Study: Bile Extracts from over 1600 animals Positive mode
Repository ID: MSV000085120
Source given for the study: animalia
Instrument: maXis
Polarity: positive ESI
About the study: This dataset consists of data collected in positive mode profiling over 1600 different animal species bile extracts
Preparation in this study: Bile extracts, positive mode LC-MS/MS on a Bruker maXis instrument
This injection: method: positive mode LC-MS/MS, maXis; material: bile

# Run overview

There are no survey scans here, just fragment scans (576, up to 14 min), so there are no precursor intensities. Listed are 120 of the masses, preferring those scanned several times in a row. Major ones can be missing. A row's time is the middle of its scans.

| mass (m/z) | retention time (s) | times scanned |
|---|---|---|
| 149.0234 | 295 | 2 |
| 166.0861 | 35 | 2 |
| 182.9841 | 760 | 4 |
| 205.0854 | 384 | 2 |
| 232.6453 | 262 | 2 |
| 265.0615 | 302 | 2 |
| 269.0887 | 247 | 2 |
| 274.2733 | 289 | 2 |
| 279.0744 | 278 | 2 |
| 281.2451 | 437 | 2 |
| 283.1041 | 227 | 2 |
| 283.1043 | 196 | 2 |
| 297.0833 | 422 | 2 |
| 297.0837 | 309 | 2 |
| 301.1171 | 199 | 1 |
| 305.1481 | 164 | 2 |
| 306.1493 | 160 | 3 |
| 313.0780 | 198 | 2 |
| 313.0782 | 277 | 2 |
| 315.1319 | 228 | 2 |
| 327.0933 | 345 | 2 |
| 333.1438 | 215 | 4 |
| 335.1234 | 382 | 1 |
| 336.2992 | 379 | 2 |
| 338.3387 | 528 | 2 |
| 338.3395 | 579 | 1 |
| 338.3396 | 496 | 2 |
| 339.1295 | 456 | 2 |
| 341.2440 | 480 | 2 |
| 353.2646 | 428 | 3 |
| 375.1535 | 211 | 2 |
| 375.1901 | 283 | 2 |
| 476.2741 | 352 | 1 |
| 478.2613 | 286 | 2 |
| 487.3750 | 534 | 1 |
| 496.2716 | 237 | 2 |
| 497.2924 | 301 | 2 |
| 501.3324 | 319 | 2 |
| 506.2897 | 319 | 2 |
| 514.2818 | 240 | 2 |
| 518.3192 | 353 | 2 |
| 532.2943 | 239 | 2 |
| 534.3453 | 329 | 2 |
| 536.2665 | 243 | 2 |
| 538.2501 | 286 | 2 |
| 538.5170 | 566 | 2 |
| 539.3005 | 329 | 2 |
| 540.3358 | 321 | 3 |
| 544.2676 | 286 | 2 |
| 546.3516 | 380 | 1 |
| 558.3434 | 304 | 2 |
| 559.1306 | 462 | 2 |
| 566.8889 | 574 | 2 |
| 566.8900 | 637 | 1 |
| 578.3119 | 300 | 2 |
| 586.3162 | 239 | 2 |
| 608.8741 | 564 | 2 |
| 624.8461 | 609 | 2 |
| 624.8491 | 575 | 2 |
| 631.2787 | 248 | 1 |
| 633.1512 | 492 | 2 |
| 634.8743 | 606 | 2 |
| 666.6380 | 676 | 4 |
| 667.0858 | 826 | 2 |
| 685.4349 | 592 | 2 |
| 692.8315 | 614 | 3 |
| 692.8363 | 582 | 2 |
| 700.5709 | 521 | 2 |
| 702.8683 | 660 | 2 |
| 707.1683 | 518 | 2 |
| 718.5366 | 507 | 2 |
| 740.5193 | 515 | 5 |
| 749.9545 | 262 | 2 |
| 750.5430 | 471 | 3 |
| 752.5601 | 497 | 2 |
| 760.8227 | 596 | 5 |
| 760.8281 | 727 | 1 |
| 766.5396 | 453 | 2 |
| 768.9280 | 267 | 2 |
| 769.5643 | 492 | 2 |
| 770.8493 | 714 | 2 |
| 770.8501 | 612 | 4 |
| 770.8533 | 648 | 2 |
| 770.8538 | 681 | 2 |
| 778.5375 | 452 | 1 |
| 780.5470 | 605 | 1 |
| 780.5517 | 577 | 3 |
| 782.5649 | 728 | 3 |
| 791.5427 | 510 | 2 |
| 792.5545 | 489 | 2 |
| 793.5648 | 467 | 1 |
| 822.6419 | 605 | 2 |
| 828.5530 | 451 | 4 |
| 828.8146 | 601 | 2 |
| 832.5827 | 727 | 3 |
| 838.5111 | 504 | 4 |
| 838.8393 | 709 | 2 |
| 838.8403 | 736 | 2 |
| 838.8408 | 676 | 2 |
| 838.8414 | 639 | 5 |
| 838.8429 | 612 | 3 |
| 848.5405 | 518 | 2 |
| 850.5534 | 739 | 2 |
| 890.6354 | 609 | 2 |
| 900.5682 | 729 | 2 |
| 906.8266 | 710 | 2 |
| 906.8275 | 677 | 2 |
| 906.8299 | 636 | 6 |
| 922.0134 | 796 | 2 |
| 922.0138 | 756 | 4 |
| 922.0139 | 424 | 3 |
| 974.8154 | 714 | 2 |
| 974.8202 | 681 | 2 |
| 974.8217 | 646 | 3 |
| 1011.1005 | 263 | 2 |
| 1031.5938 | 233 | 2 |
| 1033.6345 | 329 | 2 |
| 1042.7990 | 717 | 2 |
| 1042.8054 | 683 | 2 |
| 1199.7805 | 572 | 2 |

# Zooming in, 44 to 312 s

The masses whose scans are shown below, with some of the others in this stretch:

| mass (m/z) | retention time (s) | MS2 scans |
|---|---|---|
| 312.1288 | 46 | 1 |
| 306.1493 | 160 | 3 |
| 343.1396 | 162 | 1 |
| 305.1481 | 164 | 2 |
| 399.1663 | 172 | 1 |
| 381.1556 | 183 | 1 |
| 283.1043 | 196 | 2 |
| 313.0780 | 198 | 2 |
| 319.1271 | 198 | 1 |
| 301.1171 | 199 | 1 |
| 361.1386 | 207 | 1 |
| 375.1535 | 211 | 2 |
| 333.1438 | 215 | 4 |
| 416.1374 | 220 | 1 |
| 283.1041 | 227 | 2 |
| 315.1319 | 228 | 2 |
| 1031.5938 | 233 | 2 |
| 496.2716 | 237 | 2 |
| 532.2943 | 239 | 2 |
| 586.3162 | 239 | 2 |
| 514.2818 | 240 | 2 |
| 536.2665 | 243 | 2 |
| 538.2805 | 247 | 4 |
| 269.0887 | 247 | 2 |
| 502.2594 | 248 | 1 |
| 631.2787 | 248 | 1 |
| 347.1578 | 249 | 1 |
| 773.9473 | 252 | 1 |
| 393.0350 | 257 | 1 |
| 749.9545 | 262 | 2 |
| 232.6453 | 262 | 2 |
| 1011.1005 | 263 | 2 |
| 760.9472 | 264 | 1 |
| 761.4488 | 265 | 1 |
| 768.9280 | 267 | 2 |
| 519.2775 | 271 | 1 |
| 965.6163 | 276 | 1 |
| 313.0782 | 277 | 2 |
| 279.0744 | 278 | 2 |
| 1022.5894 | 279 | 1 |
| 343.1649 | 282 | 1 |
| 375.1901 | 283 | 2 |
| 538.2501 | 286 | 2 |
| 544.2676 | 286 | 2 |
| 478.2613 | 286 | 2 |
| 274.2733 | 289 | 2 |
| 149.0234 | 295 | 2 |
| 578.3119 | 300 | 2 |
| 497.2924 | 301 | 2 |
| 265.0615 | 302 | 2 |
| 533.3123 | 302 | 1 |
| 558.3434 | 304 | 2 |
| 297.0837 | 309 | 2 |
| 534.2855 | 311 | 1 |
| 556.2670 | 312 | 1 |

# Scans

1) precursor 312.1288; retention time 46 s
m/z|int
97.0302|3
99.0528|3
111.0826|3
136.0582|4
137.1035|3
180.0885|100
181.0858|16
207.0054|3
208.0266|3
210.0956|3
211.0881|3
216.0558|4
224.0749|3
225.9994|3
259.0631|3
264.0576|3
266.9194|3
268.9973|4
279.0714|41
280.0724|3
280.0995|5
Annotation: Tentative composition C12H18N5O5+.
Peak assignments: 180.0885: C7H10N5O+ loss of C5H8O4

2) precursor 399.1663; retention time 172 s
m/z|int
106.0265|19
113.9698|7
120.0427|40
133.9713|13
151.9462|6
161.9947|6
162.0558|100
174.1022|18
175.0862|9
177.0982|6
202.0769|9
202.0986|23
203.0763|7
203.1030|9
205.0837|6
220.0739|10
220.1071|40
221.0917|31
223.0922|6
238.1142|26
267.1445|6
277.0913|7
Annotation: Ion C20H23N4O5+, likely [M+H]+ of C20H22N4O5; structure open.
Peak assignments: 120.0427: C5H4N4+• | 162.0558: C9H8NO2+ | 174.1022: C10H12N3+ | 175.0862: C10H11N2O+ | 177.0982: C5H13N4O3+ | 202.0986: C13H14O2+• | 220.1071: C11H14N3O2+ loss of C9H9NO3 | 221.0917: C11H13N2O3+ loss of C9H10N2O2 | 267.1445: C12H19N4O3+ loss of C8H4O2

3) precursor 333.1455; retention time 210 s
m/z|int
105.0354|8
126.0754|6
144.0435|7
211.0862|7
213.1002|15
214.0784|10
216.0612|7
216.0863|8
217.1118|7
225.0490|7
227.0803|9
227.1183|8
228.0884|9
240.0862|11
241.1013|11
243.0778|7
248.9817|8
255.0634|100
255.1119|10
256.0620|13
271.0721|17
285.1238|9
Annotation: Tentative composition C17H21N2O5+. This scan alone may not settle the call.

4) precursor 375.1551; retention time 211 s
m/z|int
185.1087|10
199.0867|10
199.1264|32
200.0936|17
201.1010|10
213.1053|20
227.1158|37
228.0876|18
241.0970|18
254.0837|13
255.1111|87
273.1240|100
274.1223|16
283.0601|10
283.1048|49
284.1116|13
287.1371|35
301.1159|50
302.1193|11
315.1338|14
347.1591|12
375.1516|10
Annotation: Ion C19H23N2O6+, likely [M+H]+ of C19H22N2O6; structure open.
Peak assignments: 199.0867: C12H11N2O+ loss of C7H12O5 | 200.0936: C12H12N2O+• | 227.1158: C11H17NO4+• | 228.0876: C10H14NO5+ loss of C9H9NO | 241.0970: C14H13N2O2+ loss of C5H10O4 | 254.0837: C18H10N2+• | 255.1111: C12H17NO5+• | 273.1240: C15H17N2O3+ loss of C4H6O3 | 283.0601: C16H11O5+ | 283.1048: C13H17NO6+• | 284.1116: C13H18NO6+ loss of C6H5N | 315.1338: C17H19N2O4+ loss of C2H4O2 | 347.1591: C18H23N2O5+ loss of CO | 375.1516: C19H23N2O6+ precursor

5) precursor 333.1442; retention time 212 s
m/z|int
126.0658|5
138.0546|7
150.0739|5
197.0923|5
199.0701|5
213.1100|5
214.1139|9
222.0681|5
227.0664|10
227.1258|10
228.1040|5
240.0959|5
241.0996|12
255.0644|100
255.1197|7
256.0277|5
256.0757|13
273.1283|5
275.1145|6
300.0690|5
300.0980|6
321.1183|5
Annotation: Tentative composition C17H21N2O5+.
Peak assignments: 138.0546: C7H8NO2+ loss of C10H13NO3 | 197.0923: C9H13N2O3+ loss of C8H8O2 | 227.0664: C9H11N2O5+ loss of C8H10 | 255.0644: C15H11O4+

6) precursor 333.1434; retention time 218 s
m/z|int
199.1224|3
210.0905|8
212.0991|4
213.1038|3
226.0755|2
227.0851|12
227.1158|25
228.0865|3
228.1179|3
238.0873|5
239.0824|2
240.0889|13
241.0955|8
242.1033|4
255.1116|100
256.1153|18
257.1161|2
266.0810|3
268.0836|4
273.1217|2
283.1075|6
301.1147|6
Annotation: Ion C17H21N2O5+, likely [M+H]+ of C17H20N2O5; structure open.
Peak assignments: 210.0905: C14H12NO+ loss of C3H9NO4 | 227.1158: C11H17NO4+• | 238.0873: C15H12NO2+ | 240.0889: C14H12N2O2+• | 242.1033: C11H16NO5+ loss of C6H5N | 255.1116: C15H15N2O2+ loss of C2H6O3 | 283.1075: C16H15N2O3+

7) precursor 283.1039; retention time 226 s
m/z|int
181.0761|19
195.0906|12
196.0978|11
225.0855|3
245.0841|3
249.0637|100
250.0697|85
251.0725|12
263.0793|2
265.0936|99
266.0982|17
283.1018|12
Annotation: Ion C14H14F3N2O+, likely [M+H]+ of C14H13F3N2O; structure open.
Peak assignments: 181.0761: C12H9N2+ | 195.0906: C13H11N2+ | 249.0637: C13H8F3N2+ | 265.0936: C14H12F3N2+ loss of H2O

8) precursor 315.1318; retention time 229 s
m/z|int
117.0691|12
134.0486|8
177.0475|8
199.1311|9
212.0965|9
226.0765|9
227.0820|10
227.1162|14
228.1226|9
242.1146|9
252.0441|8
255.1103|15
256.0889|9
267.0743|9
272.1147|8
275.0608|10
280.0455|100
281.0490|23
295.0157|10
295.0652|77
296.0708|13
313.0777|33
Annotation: Tentative composition C17H19N2O4+. This scan alone may not settle the call. Some main peaks are unassigned, so the spectrum may be mixed.

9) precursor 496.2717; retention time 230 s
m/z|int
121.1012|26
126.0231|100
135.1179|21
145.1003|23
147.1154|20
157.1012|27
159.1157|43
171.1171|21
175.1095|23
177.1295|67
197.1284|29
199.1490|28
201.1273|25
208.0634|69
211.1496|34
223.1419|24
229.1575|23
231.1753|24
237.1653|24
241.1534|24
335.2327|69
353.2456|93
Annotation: Ion C26H42NO6S+, likely [M+H]+ of C26H41NO6S; structure open.

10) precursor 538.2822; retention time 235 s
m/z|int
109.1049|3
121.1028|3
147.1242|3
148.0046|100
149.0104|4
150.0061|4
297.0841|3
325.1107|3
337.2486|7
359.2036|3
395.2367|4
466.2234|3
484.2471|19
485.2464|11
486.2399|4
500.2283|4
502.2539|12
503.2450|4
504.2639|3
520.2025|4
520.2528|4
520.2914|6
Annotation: Likely Taurocholic acid, CC(CCC(=O)NCCS(=O)(=O)O)C1CCC2C3C(O)CC4CC(O)CCC4(C)C3CC(O)C12C or a close isomer (C26H45NO7S, [M+Na]+). Likely class: Steroids and steroid derivatives. This scan alone may not settle the call.
Possible structures for C26H45NO7S [M+Na]+ (probability): Taurocholic acid, CC(CCC(=O)NCCS(=O)(=O)O)C1CCC2C3C(O)CC4CC(O)CCC4(C)C3CC(O)C12C 43% | taurohyocholic acid, CC(CCC(=O)NCCS(=O)(=O)O)C1CCC2C3C(O)C(O)C4CC(O)CCC4(C)C3CCC12C 5% | CC(CCC(=O)NCCS(=O)(=O)O)C1CCC2C3C(O)CC4CC(O)CCC4(C)C3C(O)CC12C 5% | CC(CCC(=O)NCCS(=O)(=O)O)C1CCC2C3C(O)CC4CC(O)CCC4(C)C3(O)CCC12C 4% | CC(CCC(=O)NCCS(=O)(=O)O)C1CCC2C3CC(O)C4CC(O)CCC4(C)C3CC(O)C12C 4% | none of these 39%
Peak assignments: 148.0046: C2H7NNaO3S+ | 337.2486: C22H34NaO+

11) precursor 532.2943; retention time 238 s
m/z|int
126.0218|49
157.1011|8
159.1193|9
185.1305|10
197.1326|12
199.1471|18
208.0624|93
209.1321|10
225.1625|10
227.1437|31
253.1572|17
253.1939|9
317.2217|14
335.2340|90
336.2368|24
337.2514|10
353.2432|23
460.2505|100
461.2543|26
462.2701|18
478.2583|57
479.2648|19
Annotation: Ion C26H46NO8S+, likely [M+H]+ of C26H45NO8S; structure open.

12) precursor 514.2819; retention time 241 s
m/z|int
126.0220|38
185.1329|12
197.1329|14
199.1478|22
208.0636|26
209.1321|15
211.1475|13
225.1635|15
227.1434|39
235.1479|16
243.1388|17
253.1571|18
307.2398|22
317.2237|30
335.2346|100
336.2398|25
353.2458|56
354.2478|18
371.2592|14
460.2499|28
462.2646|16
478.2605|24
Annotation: Appears at about the same time as scan 11, and together they fit one molecule, C26H45NO8S, as [M+H]+ there and [M+H-H2O]+ here. That would make the ion C26H44NO7S+.
Peak assignments: 126.0220: C2H8NO3S+ | 185.1329: C14H17+ | 197.1329: C15H17+ | 199.1478: C15H19+ | 208.0636: C7H14NO4S+ | 209.1321: C16H17+ | 211.1475: C16H19+ | 225.1635: C17H21+ | 227.1434: C16H19O+ | 235.1479: C18H19+ | 243.1388: C16H19O2+ | 353.2458: C24H33O2+ | 371.2592: C24H35O3+ | 460.2499: C26H38NO4S+ loss of 3 H2O | 478.2605: C26H40NO5S+ loss of 2 H2O

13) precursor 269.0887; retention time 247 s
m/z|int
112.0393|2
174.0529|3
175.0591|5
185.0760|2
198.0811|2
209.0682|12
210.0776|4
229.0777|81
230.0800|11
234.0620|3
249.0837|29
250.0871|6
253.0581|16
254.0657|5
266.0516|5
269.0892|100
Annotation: Mass differences fit HF to 249.0837, C2H4O2 to 209.0682.

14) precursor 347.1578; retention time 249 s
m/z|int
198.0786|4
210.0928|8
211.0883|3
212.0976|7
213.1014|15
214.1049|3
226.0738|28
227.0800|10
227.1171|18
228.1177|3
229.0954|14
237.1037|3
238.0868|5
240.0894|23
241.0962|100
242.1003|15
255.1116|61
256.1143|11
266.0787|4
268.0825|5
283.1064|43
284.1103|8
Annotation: Ion C18H23N2O5+, likely [M+H]+ of C18H22N2O5; structure open.
Peak assignments: 213.1014: C13H13N2O+ loss of C5H10O4 | 226.0738: C13H10N2O2+• | 227.1171: C14H15N2O+ loss of C4H8O4 | 229.0954: C10H15NO5+• | 238.0868: C15H12NO2+ | 240.0894: C14H12N2O2+• | 241.0962: C14H13N2O2+ loss of C4H10O3 | 255.1116: C15H15N2O2+ loss of C3H8O3 | 283.1064: C16H15N2O3+

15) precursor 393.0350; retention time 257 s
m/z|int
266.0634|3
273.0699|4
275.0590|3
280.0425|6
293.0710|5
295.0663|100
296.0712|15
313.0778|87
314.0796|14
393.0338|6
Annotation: Mass differences fit SO3 to 313.0778. Formula candidates: C20H13N2O3S2+, score 0.39.

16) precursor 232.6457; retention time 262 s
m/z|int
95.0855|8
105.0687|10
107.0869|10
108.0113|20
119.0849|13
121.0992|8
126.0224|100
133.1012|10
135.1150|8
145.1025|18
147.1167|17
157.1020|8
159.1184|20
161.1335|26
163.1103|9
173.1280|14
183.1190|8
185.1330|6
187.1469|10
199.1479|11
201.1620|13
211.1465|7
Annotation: No confident match or formula.

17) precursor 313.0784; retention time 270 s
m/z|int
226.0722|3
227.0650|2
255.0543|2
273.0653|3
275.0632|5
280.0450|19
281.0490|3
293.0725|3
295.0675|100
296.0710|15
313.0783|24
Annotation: [M+H]+ of C14H11F3N2O3, probably 5-Hydroxyflunixin, Cc1c(Nc2ncc(O)cc2C(=O)O)cccc1C(F)(F)F. Likely class: Benzene and substituted derivatives.
Possible structures for C14H11F3N2O3 [M+H]+ (probability): 5-Hydroxyflunixin, Cc1c(Nc2ncc(O)cc2C(=O)O)cccc1C(F)(F)F 90% | none of these 10%
Peak assignments: 280.0450: C13H7F3N2O2+• | 295.0675: C14H10F3N2O2+ loss of H2O | 313.0783: C14H12F3N2O3+ precursor

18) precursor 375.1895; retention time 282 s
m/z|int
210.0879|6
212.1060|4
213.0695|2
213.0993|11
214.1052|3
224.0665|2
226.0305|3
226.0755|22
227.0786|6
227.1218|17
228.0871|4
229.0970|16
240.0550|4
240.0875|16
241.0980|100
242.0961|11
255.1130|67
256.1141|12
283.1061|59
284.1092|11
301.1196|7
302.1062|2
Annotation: Ion C20H27N2O5+, likely [M+H]+ of C20H26N2O5; structure open.
Peak assignments: 212.1060: C14H14NO+ loss of C6H13NO4 | 213.0993: C10H15NO4+• | 228.0871: C10H14NO5+ loss of C10H13N | 229.0970: C13H13N2O2+ loss of C7H14O3 | 240.0875: C11H14NO5+ loss of C9H13N | 241.0980: C14H13N2O2+ loss of C6H14O3 | 242.0961: C18H12N+ | 255.1130: C15H15N2O2+ loss of C5H12O3 | 301.1196: C16H17N2O4+ loss of C4H10O

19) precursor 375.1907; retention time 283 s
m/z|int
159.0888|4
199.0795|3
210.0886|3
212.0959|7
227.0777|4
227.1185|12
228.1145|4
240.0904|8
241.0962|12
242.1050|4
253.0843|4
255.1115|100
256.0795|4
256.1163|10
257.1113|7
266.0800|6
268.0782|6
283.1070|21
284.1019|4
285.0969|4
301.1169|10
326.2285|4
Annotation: Ion C20H27N2O5+, likely [M+H]+ of C20H26N2O5; structure open.
Possible structures for C20H26N2O5 [M+H]+ (probability): diethyl 2-(3-oxo-4H-quinoxalin-2-yl)octanedioate, CCOC(=O)CCCCCC(C(=O)OCC)c1nc2ccccc2[nH]c1=O 12% | CCOC(=O)C(=CNc1cc2c(C)c(C)n(C)c2cc1OC)C(=O)OCC 7% | none of these 81%
Peak assignments: 227.1185: C14H15N2O+ loss of C6H12O4 | 241.0962: C14H13N2O2+ loss of C6H14O3 | 255.1115: C15H15N2O2+ loss of C5H12O3 | 301.1169: C16H17N2O4+ loss of C4H10O

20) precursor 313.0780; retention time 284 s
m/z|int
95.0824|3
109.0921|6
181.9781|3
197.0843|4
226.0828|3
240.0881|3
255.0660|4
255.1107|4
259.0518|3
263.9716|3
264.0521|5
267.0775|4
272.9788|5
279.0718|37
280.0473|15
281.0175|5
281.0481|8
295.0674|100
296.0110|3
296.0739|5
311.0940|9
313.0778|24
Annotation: Likely 5-Hydroxyflunixin, Cc1c(Nc2ncc(O)cc2C(=O)O)cccc1C(F)(F)F or a close isomer (C14H11F3N2O3, [M+H]+).
Possible structures for C14H11F3N2O3 [M+H]+ (probability): 5-Hydroxyflunixin, Cc1c(Nc2ncc(O)cc2C(=O)O)cccc1C(F)(F)F 47% | Cc1c(Nc2ncccc2C(=O)O)cc(O)cc1C(F)(F)F (in silico) 3% | none of these 50%
Peak assignments: 295.0674: C14H10F3N2O2+ loss of H2O | 313.0778: C14H12F3N2O3+ precursor

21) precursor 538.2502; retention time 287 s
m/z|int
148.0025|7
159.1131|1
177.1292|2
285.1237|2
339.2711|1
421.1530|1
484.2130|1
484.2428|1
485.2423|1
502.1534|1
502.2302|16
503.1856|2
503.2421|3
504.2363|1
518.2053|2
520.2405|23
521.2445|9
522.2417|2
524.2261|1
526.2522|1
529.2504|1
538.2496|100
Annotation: Mass differences fit H2O to 520.2405, 2 H2O to 502.2302. Fragments with one fitting formula: 159.1131 C7H15N2O2+.

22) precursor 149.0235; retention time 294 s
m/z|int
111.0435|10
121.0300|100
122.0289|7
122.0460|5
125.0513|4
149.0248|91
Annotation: Tentative composition C8H5O3+. This scan alone may not settle the call.

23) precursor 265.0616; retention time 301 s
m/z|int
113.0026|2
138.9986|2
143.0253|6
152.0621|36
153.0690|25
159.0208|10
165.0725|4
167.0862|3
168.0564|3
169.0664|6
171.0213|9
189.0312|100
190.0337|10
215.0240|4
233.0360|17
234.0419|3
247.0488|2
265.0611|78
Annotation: [M+H]+ of C13H13O4P, probably methyl diphenyl phosphate, COP(=O)(Oc1ccccc1)Oc1ccccc1.
Possible structures for C13H13O4P [M+H]+ (probability): methyl diphenyl phosphate, COP(=O)(Oc1ccccc1)Oc1ccccc1 70% | none of these 30%
Peak assignments: 152.0621: C12H8+• | 153.0690: C12H9+ loss of CH5O4P | 159.0208: C6H8O3P+ loss of C7H6O | 171.0213: C7H8O3P+ (piece *P(=O)(OC)Oc1ccccc1) | 189.0312: C7H10O4P+ (piece *OP(=O)(OC)Oc1ccccc1) | 233.0360: C12H10O3P+ loss of CH4O | 265.0611: C13H14O4P+ precursor

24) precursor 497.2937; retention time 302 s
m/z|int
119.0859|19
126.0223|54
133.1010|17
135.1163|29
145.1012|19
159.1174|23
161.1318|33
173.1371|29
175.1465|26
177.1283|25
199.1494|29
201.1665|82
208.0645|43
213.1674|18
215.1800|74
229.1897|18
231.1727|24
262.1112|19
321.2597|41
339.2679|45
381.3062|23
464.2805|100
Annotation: Tentative composition C27H45O6S+. This scan alone may not settle the call.
Peak assignments: 119.0859: C9H11+ | 133.1010: C10H13+ | 135.1163: C10H15+ | 145.1012: C11H13+ | 159.1174: C12H15+ | 161.1318: C12H17+ | 177.1283: C12H17O+ | 201.1665: C12H25S+ | 213.1674: C13H25S+ | 215.1800: C16H23+ | 321.2597: C21H37S+ loss of C6H8O6 | 339.2679: C24H35O+

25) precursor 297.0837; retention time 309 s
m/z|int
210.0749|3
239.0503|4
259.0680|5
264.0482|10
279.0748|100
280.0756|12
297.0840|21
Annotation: [M+H]+ of C14H11F3N2O2; best candidate, uncertain: Flunixin, Cc1c(Nc2ncccc2C(=O)O)cccc1C(F)(F)F. This scan alone may not settle the call.
Possible structures for C14H11F3N2O2 [M+H]+ (probability): Flunixin, Cc1c(Nc2ncccc2C(=O)O)cccc1C(F)(F)F 58% | none of these 42%
Peak assignments: 279.0748: C14H10F3N2O+ loss of H2O | 297.0840: C14H12F3N2O2+ precursor

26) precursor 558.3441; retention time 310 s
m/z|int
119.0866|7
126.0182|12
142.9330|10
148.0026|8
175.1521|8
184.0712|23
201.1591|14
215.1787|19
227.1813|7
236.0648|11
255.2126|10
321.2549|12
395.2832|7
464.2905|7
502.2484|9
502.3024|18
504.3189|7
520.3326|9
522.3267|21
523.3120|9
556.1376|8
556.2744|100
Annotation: Tentative composition C29H52NO7S+.

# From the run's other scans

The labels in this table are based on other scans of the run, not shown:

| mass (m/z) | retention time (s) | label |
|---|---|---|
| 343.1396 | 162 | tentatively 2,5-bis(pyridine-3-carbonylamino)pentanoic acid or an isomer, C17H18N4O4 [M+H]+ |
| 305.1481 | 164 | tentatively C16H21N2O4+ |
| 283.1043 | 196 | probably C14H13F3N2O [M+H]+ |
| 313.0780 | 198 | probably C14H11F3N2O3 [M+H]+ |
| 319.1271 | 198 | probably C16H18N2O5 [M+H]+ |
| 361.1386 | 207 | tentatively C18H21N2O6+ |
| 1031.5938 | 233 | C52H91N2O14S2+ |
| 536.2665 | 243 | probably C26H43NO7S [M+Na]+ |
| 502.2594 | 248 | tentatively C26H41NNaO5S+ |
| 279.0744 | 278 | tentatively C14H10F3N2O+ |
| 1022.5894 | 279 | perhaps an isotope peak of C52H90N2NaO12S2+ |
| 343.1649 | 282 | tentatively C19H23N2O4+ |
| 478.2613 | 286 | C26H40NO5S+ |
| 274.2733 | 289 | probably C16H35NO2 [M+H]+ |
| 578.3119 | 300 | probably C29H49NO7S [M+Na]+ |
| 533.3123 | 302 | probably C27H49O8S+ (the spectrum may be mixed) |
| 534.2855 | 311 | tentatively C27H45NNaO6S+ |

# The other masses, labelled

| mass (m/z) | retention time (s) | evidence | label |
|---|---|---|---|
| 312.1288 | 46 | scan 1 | tentatively C12H18N5O5+ |
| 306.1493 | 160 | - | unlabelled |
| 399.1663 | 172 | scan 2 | probably C20H22N4O5 [M+H]+ |
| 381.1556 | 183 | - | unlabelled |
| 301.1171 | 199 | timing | probably [M+H-H2O]+ of the molecule that gives 319.1271 (C16H18N2O5) |
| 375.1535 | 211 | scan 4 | probably C19H22N2O6 [M+H]+ |
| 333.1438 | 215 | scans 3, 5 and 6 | probably C17H20N2O5 [M+H]+ |
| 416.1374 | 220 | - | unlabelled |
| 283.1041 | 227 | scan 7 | probably C14H13F3N2O [M+H]+ |
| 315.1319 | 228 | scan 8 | tentatively C17H19N2O4+ (the spectrum may be mixed) |
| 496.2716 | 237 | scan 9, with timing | probably [M+H-2H2O]+ of the molecule that gives 532.2943 (C26H45NO8S) |
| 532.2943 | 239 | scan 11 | probably C26H45NO8S [M+H]+ |
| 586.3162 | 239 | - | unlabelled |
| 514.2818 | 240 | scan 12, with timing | probably [M+H-H2O]+ of the molecule that gives 532.2943 (C26H45NO8S) |
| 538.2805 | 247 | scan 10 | likely Taurocholic acid or an isomer, C26H45NO7S [M+Na]+ |
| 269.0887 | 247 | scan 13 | unlabelled |
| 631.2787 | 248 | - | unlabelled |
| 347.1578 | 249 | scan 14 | probably C18H22N2O5 [M+H]+ |
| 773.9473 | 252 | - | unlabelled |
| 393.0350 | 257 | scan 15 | unlabelled |
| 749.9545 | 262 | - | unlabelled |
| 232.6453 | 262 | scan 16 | unlabelled |
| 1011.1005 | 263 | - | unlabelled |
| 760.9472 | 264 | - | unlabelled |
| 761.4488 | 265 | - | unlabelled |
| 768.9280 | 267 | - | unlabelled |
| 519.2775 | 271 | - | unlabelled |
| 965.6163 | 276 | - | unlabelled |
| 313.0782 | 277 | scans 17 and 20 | likely 5-Hydroxyflunixin, C14H11F3N2O3 [M+H]+ |
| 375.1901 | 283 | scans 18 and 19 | probably C20H26N2O5 [M+H]+ |
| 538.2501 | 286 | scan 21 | unlabelled |
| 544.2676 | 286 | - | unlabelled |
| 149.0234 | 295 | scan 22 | tentatively C8H5O3+ |
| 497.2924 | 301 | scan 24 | tentatively C27H45O6S+ |
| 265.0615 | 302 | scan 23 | likely methyl diphenyl phosphate, C13H13O4P [M+H]+, usually a lab contaminant |
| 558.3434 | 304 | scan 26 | tentatively C29H52NO7S+ |
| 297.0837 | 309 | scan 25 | tentatively Flunixin, C14H11F3N2O2 [M+H]+ |
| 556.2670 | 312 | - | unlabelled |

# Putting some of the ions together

- At 198 s, 2 masses probably come from one molecule, C16H18N2O5: 319.1271 [M+H]+ and 301.1171 [M+H-H2O]+.
- At 239 s, 3 masses probably come from one molecule, C26H45NO8S: 532.2943 [M+H]+, 514.2818 [M+H-H2O]+ and 496.2716 [M+H-2H2O]+.